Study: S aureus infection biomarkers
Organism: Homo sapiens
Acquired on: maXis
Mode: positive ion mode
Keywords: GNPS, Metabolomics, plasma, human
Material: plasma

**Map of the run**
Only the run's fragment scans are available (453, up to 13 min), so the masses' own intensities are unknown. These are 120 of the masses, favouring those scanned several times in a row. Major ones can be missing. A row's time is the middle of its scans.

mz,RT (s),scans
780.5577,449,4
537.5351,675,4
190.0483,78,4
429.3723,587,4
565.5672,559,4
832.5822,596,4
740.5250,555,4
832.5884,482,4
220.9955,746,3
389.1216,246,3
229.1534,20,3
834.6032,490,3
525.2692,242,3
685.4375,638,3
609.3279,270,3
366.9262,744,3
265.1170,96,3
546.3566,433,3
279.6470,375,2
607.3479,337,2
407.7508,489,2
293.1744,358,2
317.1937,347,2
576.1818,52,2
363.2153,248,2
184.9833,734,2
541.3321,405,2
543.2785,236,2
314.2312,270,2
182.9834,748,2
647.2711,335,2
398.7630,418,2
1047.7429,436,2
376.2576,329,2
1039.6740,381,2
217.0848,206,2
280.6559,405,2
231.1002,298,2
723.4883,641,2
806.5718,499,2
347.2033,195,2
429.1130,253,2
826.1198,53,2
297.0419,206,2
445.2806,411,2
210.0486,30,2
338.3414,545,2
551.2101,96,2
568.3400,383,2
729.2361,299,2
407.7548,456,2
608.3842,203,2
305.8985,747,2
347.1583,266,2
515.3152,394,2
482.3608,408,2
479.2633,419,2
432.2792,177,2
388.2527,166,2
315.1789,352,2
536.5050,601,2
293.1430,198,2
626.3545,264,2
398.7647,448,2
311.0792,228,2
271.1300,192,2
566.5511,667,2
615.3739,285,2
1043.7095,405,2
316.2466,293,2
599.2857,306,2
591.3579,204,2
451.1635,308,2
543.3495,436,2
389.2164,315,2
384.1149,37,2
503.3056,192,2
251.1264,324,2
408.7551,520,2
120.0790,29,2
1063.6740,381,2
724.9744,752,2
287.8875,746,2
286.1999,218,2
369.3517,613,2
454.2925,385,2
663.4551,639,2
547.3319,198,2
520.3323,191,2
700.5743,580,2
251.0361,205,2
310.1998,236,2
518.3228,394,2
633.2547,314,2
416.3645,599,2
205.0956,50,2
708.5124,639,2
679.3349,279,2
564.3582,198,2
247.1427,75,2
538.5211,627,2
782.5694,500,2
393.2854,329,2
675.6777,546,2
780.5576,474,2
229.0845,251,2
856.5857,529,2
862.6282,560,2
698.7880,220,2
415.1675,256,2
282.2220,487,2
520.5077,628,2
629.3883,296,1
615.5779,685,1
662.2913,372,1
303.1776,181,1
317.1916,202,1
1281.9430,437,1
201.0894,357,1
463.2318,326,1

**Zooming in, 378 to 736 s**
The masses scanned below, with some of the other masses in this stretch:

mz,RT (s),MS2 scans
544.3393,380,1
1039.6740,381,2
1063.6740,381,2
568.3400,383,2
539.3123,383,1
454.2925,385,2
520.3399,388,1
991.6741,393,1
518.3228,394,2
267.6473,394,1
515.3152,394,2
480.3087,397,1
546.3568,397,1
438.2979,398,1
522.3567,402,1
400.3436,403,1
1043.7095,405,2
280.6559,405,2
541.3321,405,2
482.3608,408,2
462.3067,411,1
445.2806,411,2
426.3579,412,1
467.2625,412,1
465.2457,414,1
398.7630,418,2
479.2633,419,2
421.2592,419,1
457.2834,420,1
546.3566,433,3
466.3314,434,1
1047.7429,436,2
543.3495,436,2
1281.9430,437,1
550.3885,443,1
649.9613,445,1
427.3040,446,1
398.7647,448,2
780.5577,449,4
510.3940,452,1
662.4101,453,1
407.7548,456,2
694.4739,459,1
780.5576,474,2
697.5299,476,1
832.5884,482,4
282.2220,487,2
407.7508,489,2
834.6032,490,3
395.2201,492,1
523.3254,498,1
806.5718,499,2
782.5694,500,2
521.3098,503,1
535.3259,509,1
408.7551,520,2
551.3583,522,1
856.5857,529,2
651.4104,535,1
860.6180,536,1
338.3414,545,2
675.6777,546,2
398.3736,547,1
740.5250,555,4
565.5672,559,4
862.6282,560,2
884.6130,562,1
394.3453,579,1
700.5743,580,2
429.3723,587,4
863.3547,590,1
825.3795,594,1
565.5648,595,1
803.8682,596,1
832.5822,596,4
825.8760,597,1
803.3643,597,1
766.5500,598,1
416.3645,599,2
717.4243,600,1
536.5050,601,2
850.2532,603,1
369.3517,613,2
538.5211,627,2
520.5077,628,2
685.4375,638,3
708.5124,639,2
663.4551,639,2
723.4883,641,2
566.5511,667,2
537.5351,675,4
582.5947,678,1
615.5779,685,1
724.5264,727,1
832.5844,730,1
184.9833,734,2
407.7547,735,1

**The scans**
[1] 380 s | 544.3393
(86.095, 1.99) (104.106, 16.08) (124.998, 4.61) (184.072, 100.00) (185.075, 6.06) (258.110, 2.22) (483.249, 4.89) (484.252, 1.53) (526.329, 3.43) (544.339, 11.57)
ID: Fragments are those of a lysophosphatidylcholine. Mass fits LPC 20:4, C28H50NO7P, as [M+H]+.
Assigned peaks: 104.106 C5H14NO+; 124.998 C2H6O4P+; 544.339 precursor

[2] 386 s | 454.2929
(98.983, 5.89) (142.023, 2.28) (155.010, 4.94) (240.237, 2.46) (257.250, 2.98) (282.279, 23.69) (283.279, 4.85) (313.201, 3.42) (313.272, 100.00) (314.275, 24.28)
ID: Fragments are those of a lysophosphatidylethanolamine. Mass fits LPE 16:0, C21H44NO7P, as [M+H]+.
Assigned peaks: 98.983 H4O4P+; 282.279 C18H36NO+; 313.272 C19H37O3+

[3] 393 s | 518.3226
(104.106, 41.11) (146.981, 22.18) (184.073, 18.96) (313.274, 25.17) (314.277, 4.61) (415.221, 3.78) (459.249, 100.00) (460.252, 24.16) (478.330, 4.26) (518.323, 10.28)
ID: Tentative: LPC 16:0 (C24H50NO7P, [M+Na]+). Belongs to lysophosphatidylcholine.
Assigned peaks: 104.106 C5H14NO+; 459.249 C21H41NaO7P+ (C3H9N lost); 518.323 precursor

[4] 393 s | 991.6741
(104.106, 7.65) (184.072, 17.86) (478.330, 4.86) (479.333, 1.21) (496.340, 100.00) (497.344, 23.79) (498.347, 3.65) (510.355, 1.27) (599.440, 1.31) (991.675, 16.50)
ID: Appears at about the same time as scan 3, and the two masses fit one molecule, C24H50NO7P, as [M+Na]+ there and [2M+H]+ here. The ion is then C48H101N2O14P2+.
Assigned peaks: 104.106 C5H14NO+

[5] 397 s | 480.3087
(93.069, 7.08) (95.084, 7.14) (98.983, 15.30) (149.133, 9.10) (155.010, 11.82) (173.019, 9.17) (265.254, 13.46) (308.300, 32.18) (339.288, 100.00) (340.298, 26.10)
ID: lysophosphatidylethanolamine; LPE 18:1; C23H46NO7P; [M+H]+.
Assigned peaks: 93.069 C7H9+; 95.084 C7H11+; 98.983 H4O4P+; 149.133 C11H17+; 173.019 C3H10O6P+; 339.288 C21H39O3+

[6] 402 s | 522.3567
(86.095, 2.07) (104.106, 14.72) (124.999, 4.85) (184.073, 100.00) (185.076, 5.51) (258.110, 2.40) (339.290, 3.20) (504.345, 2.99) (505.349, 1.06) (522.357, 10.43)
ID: lysophosphatidylcholine; LPC 18:1; C26H52NO7P; [M+H]+. Double-bond position and branching are not determined.
Assigned peaks: 104.106 C5H14NO+; 124.999 C2H6O4P+

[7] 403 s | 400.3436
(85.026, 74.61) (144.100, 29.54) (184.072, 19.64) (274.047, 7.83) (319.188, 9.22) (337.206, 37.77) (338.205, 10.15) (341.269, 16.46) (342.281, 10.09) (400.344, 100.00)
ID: Ion formula C23H46NO4+; adduct and structure open. (p = 1.00). Likely class: Fatty Acyls.
Assigned peaks: 85.026 C4H5O2+; 144.100 C7H14NO2+; 341.269 C20H37O4+ (C3H9N lost)

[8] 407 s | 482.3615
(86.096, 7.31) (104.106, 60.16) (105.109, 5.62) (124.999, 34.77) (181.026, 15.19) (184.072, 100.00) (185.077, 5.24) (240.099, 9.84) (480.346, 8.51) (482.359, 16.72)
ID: [M+H]+ of C24H52NO6P. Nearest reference: LPC O-16:0; the fit is partial. (ether lysophosphatidylcholine).
Assigned peaks: 86.096 C5H12N+; 104.106 C5H14NO+; 124.999 C2H6O4P+; 482.359 precursor

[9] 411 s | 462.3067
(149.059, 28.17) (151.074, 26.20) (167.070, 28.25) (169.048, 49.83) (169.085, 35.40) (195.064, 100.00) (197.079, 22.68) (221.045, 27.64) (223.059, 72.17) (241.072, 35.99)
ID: Best ion formula, uncertain: C23H44NO8+. (p = 0.65).
Assigned peaks: 149.059 C9H9O2+; 151.074 C9H11O2+; 167.070 C9H11O3+; 169.048 C8H9O4+; 169.085 C9H13O3+; 195.064 C10H11O4+; 197.079 C10H13O4+; 223.059 C11H11O5+

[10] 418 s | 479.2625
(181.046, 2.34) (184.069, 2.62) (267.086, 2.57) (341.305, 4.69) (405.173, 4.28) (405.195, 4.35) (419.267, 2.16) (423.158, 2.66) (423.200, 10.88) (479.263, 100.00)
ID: Best ion formula, uncertain: C24H40NaO8+. This ion alone may not settle the call.

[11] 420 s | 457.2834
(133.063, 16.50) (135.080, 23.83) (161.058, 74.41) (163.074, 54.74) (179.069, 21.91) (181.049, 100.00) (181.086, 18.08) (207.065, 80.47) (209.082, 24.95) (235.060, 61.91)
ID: Best ion formula, uncertain: C24H41O8+. (p = 0.69).
Assigned peaks: 133.063 C9H9O+; 135.080 C9H11O+; 161.058 C10H9O2+; 163.074 C10H11O2+; 179.069 C10H11O3+; 181.049 C9H9O4+; 181.086 C10H13O3+; 207.065 C11H11O4+; 235.060 C12H11O5+

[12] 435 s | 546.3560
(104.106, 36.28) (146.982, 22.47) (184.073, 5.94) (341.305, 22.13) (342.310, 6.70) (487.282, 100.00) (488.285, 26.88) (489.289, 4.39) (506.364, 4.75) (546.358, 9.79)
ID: LPC 18:0, C26H54NO7P, [M+Na]+ (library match). Branching and the place of the chain on the backbone are not determined. Class: lysophosphatidylcholine.
Assigned peaks: 104.106 C5H14NO+

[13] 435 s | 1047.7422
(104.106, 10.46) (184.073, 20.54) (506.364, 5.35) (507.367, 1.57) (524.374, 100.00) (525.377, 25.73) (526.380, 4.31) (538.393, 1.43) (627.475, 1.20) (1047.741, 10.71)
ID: Elutes with scan 12, and the two masses fit one molecule, C26H54NO7P, as [M+Na]+ there and [2M+H]+ here. The ion is then C52H109N2O14P2+.

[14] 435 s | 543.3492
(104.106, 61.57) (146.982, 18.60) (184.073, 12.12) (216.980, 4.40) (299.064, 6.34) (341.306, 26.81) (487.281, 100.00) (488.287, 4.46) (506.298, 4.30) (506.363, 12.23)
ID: Precursor loses C4H8 to 487.281. Small ions: 104.106 C5H14NO+. No confident formula. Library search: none.

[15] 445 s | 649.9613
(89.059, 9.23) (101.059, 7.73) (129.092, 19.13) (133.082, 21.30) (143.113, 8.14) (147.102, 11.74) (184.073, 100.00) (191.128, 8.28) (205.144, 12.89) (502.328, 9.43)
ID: Small ions: 129.092 C7H13O2+, 89.059 C4H9O2+. No confident formula. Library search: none.

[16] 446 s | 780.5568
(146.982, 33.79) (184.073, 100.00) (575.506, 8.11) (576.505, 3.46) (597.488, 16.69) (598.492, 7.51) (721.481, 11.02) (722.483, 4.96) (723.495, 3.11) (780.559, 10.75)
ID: Probably PC 36:5, C44H78NO8P, as [M+H]+. (p = 0.79).
Assigned peaks: 146.982 C4H4O4P+; 721.481 C41H70O8P+ (C3H9N lost)

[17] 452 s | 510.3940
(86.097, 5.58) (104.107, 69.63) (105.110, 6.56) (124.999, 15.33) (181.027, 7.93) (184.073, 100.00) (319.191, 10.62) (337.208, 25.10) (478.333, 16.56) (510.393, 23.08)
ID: Ion formula C26H57NO6P+; adduct and structure open. (p = 1.00). Likely class: Glycerophospholipids.
Assigned peaks: 86.097 C5H12N+; 104.107 C5H14NO+; 124.999 C2H6O4P+; 337.208 C16H34O5P+; 510.393 precursor

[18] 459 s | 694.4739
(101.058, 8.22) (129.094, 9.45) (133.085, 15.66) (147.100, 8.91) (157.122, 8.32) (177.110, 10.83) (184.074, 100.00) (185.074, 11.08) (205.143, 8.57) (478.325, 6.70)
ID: Best ion formula, uncertain: C37H70NNaO7P+. This ion alone may not settle the call. (p = 0.51).
Assigned peaks: 101.058 C5H9O2+; 147.100 C7H15O3+; 157.122 C9H17O2+; 205.143 C10H21O4+

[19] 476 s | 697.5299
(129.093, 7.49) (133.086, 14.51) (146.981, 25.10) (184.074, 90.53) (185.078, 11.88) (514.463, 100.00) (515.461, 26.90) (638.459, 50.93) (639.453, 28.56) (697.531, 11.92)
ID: Best ion formula, uncertain: C37H75N2NaO6P+. A better scan would help confirm this. (p = 0.53)

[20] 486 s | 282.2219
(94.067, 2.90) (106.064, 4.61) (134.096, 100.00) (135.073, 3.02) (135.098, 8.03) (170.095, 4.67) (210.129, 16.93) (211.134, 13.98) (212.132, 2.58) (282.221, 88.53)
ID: Tentatively N-phenyl-4-(2,4,4-trimethylpentan-2-yl)aniline, CC(C)(C)CC(C)(C)c1ccc(Nc2ccccc2)cc1 (C20H27N, [M+H]+). (p = 0.57). Likely class: Benzene and substituted derivatives.
Assigned peaks: 106.064 C7H8N+; 134.096 C9H12N+; 170.095 C12H12N+; 282.221 precursor
Structure candidates for C20H27N [M+H]+, most likely first: N-phenyl-4-(2,4,4-trimethylpentan-2-yl)aniline, CC(C)(C)CC(C)(C)c1ccc(Nc2ccccc2)cc1 (0.57); DBDPA, CC(C)(C)c1ccc(Nc2ccc(C(C)(C)C)cc2)cc1 (0.10); 4-(2-methylheptan-2-yl)-N-phenylaniline, CCCCCC(C)(C)c1ccc(Nc2ccccc2)cc1 (0.06); something else (0.27)

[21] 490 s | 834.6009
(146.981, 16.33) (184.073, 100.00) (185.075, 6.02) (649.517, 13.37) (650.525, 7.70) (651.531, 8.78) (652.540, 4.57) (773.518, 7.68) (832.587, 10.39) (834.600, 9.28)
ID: [M+H]+ of PC 40:6, C48H84NO8P. (p = 0.92)

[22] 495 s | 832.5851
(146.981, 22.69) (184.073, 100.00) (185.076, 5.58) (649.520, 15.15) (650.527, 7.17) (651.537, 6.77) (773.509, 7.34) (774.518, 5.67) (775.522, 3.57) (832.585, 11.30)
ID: Best ion formula, uncertain: C46H84NNaO8P+. (p = 0.61). Likely class: Glycerophospholipids.
Assigned peaks: 773.509 C43H75NaO8P+ (C3H9N lost); 832.585 precursor

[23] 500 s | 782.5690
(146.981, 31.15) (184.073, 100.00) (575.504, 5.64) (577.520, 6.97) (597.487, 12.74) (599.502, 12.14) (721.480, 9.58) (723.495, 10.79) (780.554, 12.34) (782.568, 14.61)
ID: Best ion formula, uncertain: C44H81NO8P+. (p = 0.70). Likely class: Glycerophospholipids.
Assigned peaks: 599.502 C39H67O4+; 723.495 C41H72O8P+ (C3H9N lost); 782.568 precursor

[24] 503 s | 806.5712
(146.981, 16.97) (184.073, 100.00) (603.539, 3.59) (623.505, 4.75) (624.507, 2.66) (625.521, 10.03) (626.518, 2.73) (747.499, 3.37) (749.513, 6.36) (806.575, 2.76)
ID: Likely formula C46H80NO8P ([M+H]+, ion C46H81NO8P+). (p = 0.89). Likely class: Glycerophospholipids.
Assigned peaks: 146.981 C4H4O4P+; 749.513 C43H74O8P+ (C3H7N lost)

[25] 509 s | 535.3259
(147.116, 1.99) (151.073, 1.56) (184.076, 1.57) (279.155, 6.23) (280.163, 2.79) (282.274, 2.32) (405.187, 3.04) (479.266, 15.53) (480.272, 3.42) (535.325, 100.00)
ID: Best ion formula, uncertain: C28H48NaO8+. This ion alone may not settle the call.

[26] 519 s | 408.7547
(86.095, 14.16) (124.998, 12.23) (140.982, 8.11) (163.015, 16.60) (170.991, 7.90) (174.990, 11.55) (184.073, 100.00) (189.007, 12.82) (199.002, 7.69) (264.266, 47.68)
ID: Small ions: 86.095 C5H12N+. No confident formula. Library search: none.

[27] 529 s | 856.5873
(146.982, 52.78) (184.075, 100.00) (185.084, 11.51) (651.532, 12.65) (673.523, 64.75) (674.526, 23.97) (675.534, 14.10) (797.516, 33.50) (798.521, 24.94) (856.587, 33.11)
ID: Best ion formula, uncertain: C50H83NO8P+. (p = 0.59).
Assigned peaks: 146.982 C4H4O4P+; 184.075 C12H10NO+; 856.587 precursor

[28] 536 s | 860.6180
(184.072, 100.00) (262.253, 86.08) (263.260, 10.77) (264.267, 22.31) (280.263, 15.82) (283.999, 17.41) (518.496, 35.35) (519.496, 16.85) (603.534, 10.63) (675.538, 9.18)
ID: Likely formula C50H88NO9P ([M+H-H2O]+, ion C50H87NO8P+). (p = 0.76).
Assigned peaks: 184.072 C5H15NO4P+; 262.253 C18H32N+; 264.267 C18H34N+; 280.263 C18H34NO+; 603.534 C39H71O4+

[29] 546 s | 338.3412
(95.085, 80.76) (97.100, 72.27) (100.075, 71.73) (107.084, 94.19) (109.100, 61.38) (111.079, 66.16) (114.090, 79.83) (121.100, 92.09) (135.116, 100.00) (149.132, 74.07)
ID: [M+H]+ of C22H43NO. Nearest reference: FA 22:1 amide; the fit is partial. Belongs to fatty acid amide.
Assigned peaks: 95.085 C7H11+; 97.100 C7H13+; 100.075 C5H10NO+; 107.084 C8H11+; 109.100 C8H13+; 114.090 C6H12NO+; 121.100 C9H13+; 135.116 C10H15+; 149.132 C11H17+

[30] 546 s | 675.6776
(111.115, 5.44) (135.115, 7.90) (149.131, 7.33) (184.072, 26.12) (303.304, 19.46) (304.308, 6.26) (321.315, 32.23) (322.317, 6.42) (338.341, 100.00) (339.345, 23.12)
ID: Comes out with scan 29, and the two masses fit one molecule, C22H43NO, as [M+H]+ there and [2M+H]+ here. So this ion is probably C44H87N2O2+.
Assigned peaks: 111.115 C8H15+; 135.115 C10H15+; 149.131 C11H17+; 303.304 C22H39+; 321.315 C22H41O+; 338.341 C22H44NO+

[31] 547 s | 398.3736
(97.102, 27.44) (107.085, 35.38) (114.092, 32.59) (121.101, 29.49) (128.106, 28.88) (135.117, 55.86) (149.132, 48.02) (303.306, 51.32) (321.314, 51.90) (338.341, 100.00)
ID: Small ions: 149.132 C11H17+, 135.117 C10H15+, 121.101 C9H13+, 97.102 C7H13+. Formula candidates: C23H48N3O2+ 0.23. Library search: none.

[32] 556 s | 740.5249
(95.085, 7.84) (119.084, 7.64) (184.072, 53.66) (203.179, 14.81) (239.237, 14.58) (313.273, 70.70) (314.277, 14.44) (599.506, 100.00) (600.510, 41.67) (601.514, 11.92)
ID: Ion formula C41H75NO8P+; adduct and structure open. (p = 0.98). Likely class: Glycerophospholipids.
Assigned peaks: 95.085 C7H11+; 119.084 C9H11+; 203.179 C15H23+; 239.237 C16H31O+

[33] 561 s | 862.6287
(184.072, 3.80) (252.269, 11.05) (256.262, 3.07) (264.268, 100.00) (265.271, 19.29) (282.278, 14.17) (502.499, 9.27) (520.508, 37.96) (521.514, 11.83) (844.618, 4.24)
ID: [M+H]+ of Hex2Cer 18:1;O2/16:0, C46H87NO13; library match, given at the level the spectrum supports. Belongs to dihexosylceramide.
Assigned peaks: 252.269 C17H34N+; 256.262 C16H34NO+; 264.268 C18H34N+; 282.278 C18H36NO+; 502.499 C34H64NO+; 520.508 C34H66NO2+

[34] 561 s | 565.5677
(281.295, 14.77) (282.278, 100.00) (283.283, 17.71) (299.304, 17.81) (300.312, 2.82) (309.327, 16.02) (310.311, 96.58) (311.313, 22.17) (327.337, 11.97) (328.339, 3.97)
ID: [M+H]+ of C36H72N2O2; probably N-[2-(hexadecanoylamino)ethyl]octadecanamide, CCCCCCCCCCCCCCCCCC(=O)NCCNC(=O)CCCCCCCCCCCCCCC or a near isomer. (p = 0.73). Likely class: Fatty Acyls.
Assigned peaks: 281.295 C18H37N2+; 282.278 C18H36NO+; 299.304 C18H39N2O+; 309.327 C20H41N2+; 310.311 C20H40NO+; 327.337 C20H43N2O+

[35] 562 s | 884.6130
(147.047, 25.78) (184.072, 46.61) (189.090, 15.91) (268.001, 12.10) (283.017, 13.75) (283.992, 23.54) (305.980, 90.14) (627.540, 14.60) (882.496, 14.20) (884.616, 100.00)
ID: Elutes with scan 33, and together they fit one molecule, C46H87NO13, as [M+H]+ there and [M+Na]+ here. From this scan alone: phosphatidylcholine; PC 44:9; C52H86NO8P; [M+H]+. Sum composition; the individual chains are not resolved.
Assigned peaks: 189.090 C12H13O2+; 283.992 C10H7NO7P+; 884.616 precursor

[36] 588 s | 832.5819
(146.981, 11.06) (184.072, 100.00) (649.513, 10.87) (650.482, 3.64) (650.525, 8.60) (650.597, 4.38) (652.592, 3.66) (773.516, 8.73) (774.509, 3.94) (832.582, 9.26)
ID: Best ion formula, uncertain: C46H84NNaO8P+. (p = 0.61) Likely class: Glycerophospholipids.

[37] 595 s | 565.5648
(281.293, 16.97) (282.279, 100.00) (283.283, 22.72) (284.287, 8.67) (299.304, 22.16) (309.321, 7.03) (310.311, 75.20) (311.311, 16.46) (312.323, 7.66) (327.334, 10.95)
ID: [M+H]+ of C36H72N2O2; probably N-[2-(hexadecanoylamino)ethyl]octadecanamide, CCCCCCCCCCCCCCCCCC(=O)NCCNC(=O)CCCCCCCCCCCCCCC or a near isomer. (p = 0.73). Likely class: Fatty Acyls.
Assigned peaks: 281.293 C18H37N2+; 282.279 C18H36NO+; 299.304 C18H39N2O+; 309.321 C20H41N2+; 310.311 C20H40NO+; 312.323 C20H42NO+; 327.334 C20H43N2O+

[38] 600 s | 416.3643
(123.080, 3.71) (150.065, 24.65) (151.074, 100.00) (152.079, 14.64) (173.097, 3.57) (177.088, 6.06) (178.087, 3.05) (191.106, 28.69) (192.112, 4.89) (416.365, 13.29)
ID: Formula candidates: C26H46N3O+ 0.50. The first would be C26H45N3O as [M+H]+. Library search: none.

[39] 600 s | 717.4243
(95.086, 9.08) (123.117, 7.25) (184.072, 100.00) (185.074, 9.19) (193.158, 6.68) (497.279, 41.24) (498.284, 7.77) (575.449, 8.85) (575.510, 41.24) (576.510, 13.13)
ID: Small ions: 123.117 C9H15+, 95.086 C7H11+. No confident formula. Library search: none.

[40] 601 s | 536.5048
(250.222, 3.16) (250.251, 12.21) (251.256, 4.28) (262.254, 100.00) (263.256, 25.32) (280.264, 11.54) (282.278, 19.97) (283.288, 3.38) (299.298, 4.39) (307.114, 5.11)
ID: A weak lead: Cer 34:2;O2, C34H65NO3, [M+H]+. (p = 0.53).
Assigned peaks: 250.251 C17H32N+; 262.254 C18H32N+; 280.264 C18H34NO+; 282.278 C18H36NO+

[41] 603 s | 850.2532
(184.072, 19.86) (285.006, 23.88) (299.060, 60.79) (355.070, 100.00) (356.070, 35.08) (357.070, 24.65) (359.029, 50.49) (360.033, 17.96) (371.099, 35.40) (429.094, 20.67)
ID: Likely siloxane background ion. (p = 0.95)

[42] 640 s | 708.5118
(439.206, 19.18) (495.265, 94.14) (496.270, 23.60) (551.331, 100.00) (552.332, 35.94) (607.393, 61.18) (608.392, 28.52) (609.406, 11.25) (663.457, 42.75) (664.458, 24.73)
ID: Formula candidates: C37H75NO9P+ 0.12. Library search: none.

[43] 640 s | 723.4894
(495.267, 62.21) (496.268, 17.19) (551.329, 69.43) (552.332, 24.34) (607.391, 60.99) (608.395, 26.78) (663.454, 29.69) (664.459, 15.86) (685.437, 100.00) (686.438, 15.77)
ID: Best ion formula, uncertain: C39H73NaO8P+. This ion alone may not settle the call. Much of the strong signal is not assigned to this ion.

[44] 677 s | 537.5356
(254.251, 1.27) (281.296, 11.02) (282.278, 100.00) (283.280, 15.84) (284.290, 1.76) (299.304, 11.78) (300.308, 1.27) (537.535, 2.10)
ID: [M+H]+ of C34H68N2O2; a weak lead is N-[2-(hexadecanoylamino)ethyl]hexadecanamide, CCCCCCCCCCCCCCCC(=O)NCCNC(=O)CCCCCCCCCCCCCCC or something close to it. (p = 0.68). Likely class: Fatty Acyls.
Assigned peaks: 282.278 C18H36NO+; 299.304 C18H39N2O+; 537.535 precursor

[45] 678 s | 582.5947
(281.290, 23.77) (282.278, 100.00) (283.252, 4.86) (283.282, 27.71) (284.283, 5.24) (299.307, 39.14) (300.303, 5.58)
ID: [M+NH4]+ of C36H72N2O2; probably N-[2-(hexadecanoylamino)ethyl]octadecanamide, CCCCCCCCCCCCCCCCCC(=O)NCCNC(=O)CCCCCCCCCCCCCCC or a near isomer. (p = 0.70).
Assigned peaks: 281.290 C18H37N2+; 282.278 C18H36NO+; 299.307 C18H39N2O+

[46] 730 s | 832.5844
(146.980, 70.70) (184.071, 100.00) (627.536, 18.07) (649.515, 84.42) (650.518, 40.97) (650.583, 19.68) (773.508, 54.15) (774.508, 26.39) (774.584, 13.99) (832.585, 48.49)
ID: Best ion formula, uncertain: C46H84NNaO8P+. (p = 0.61). Likely class: Glycerophospholipids.
Assigned peaks: 146.980 C2H5NaO4P+; 773.508 C43H75NaO8P+ (C3H9N lost); 832.585 precursor

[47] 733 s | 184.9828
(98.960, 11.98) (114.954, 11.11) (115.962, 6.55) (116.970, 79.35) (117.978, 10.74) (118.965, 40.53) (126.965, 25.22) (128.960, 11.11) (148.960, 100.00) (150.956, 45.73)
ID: Likely inorganic or metal-containing ion. (p = 0.80)

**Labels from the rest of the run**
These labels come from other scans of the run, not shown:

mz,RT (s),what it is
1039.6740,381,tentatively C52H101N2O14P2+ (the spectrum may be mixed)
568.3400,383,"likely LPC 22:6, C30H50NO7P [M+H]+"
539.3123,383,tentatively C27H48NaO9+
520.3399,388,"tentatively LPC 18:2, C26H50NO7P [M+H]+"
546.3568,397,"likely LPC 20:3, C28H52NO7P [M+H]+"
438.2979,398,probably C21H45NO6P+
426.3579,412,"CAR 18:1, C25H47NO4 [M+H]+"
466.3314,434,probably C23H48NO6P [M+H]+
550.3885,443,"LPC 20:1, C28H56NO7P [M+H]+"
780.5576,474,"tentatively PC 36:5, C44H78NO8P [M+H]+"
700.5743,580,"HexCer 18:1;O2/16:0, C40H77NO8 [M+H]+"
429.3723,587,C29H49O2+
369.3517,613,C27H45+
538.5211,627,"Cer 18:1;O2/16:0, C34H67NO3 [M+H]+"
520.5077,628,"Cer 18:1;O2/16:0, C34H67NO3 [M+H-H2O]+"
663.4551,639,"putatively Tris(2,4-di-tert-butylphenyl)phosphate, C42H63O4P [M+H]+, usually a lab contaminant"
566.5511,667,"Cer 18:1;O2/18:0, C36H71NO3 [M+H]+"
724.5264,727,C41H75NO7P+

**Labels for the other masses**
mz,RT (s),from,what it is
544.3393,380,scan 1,"LPC 20:4, C28H50NO7P [M+H]+"
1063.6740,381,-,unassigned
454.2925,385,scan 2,"LPE 16:0, C21H44NO7P [M+H]+"
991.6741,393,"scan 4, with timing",probably [2M+H]+ of the molecule that gives 518.3228 (tentatively LPC 16:0 or an isomer)
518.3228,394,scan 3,"tentatively LPC 16:0 or an isomer, C24H50NO7P [M+Na]+"
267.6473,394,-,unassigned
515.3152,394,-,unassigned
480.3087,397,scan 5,"LPE 18:1, C23H46NO7P [M+H]+"
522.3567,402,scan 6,"LPC 18:1, C26H52NO7P [M+H]+"
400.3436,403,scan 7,C23H46NO4+
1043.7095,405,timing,probably [2M+H]+ of the molecule that gives 522.3567 (LPC 18:1)
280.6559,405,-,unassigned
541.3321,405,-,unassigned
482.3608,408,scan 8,"tentatively LPC O-16:0 or an isomer, C24H52NO6P [M+H]+"
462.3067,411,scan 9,tentatively C23H44NO8+
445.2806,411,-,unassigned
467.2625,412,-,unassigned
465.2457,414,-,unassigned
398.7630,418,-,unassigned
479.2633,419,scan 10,tentatively C24H40NaO8+
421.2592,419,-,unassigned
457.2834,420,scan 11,tentatively C24H41O8+
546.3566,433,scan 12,"putatively LPC 18:0, C26H54NO7P [M+Na]+"
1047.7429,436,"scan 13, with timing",probably [2M+H]+ of the molecule that gives 546.3566 (putatively LPC 18:0)
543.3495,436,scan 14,unassigned
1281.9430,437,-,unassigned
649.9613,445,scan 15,unassigned
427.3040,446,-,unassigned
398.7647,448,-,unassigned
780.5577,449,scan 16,"likely PC 36:5, C44H78NO8P [M+H]+"
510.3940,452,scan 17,C26H57NO6P+
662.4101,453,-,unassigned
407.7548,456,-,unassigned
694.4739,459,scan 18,tentatively C37H70NNaO7P+
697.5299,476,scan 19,tentatively C37H75N2NaO6P+
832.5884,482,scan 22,tentatively C46H84NNaO8P+
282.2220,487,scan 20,"tentatively N-phenyl-4-(2,4,4-trimethylpentan-2-yl)aniline, C20H27N [M+H]+, usually a lab contaminant"
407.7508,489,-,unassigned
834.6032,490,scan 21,"PC 40:6, C48H84NO8P [M+H]+"
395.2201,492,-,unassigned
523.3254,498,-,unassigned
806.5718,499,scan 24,probably C46H80NO8P [M+H]+
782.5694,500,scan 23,tentatively C44H81NO8P+
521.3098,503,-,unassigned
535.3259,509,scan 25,tentatively C28H48NaO8+
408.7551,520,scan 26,unassigned
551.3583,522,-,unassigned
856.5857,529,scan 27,tentatively C50H83NO8P+
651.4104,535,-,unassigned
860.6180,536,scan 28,probably C50H88NO9P [M+H-H2O]+
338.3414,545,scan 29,"tentatively FA 22:1 amide or an isomer, C22H43NO [M+H]+, usually a lab contaminant"
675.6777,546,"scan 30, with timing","probably [2M+H]+ of the molecule that gives 338.3414 (tentatively FA 22:1 amide or an isomer), usually a lab contaminant"
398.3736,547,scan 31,unassigned
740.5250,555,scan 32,C41H75NO8P+
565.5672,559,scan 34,"likely N-[2-(hexadecanoylamino)ethyl]octadecanamide or an isomer, C36H72N2O2 [M+H]+, usually a lab contaminant"
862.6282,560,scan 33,"putatively Hex2Cer 18:1;O2/16:0, C46H87NO13 [M+H]+"
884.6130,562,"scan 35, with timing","PC 44:9, C52H86NO8P [M+H]+, though it may just be [M+Na]+ of the molecule that gives 862.6282 (putatively Hex2Cer 18:1;O2/16:0)"
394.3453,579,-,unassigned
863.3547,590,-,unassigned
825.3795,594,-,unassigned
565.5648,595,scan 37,"likely N-[2-(hexadecanoylamino)ethyl]octadecanamide or an isomer, C36H72N2O2 [M+H]+, usually a lab contaminant"
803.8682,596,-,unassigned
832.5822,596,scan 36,tentatively C46H84NNaO8P+
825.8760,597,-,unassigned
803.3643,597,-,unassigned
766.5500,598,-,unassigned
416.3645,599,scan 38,unassigned
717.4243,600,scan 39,unassigned
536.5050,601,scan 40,"tentatively Cer 34:2;O2, C34H65NO3 [M+H]+"
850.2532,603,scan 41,probably a siloxane background ion
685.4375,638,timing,"probably [M+Na]+ of the molecule that gives 663.4551 (putatively Tris(2,4-di-tert-butylphenyl)phosphate), usually a lab contaminant"
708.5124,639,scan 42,unassigned
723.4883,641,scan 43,tentatively C39H73NaO8P+ (the spectrum may be mixed)
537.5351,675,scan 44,"tentatively N-[2-(hexadecanoylamino)ethyl]hexadecanamide or an isomer, C34H68N2O2 [M+H]+, usually a lab contaminant"
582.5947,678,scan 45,"likely N-[2-(hexadecanoylamino)ethyl]octadecanamide or an isomer, C36H72N2O2 [M+NH4]+, usually a lab contaminant"
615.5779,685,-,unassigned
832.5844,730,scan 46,tentatively C46H84NNaO8P+
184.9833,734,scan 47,probably an inorganic or metal-containing ion
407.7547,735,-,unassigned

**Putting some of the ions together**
- At 394 s, 2 masses probably come from one molecule, tentatively LPC 16:0 or an isomer (C24H50NO7P): 518.3228 [M+Na]+ and 991.6741 [2M+H]+.
- At 402 s, 2 masses probably come from one molecule, LPC 18:1 (C26H52NO7P): 522.3567 [M+H]+ and 1043.7095 [2M+H]+.
- At 433 s, 2 masses probably come from one molecule, putatively LPC 18:0 (C26H54NO7P): 546.3566 [M+Na]+ and 1047.7429 [2M+H]+.
- At 545 s, 2 masses probably come from one molecule, tentatively FA 22:1 amide or an isomer (C22H43NO), usually a lab contaminant: 338.3414 [M+H]+ and 675.6777 [2M+H]+.
- At 639 s, 2 masses probably come from one molecule, putatively Tris(2,4-di-tert-butylphenyl)phosphate (C42H63O4P), usually a lab contaminant: 663.4551 [M+H]+ and 685.4375 [M+Na]+.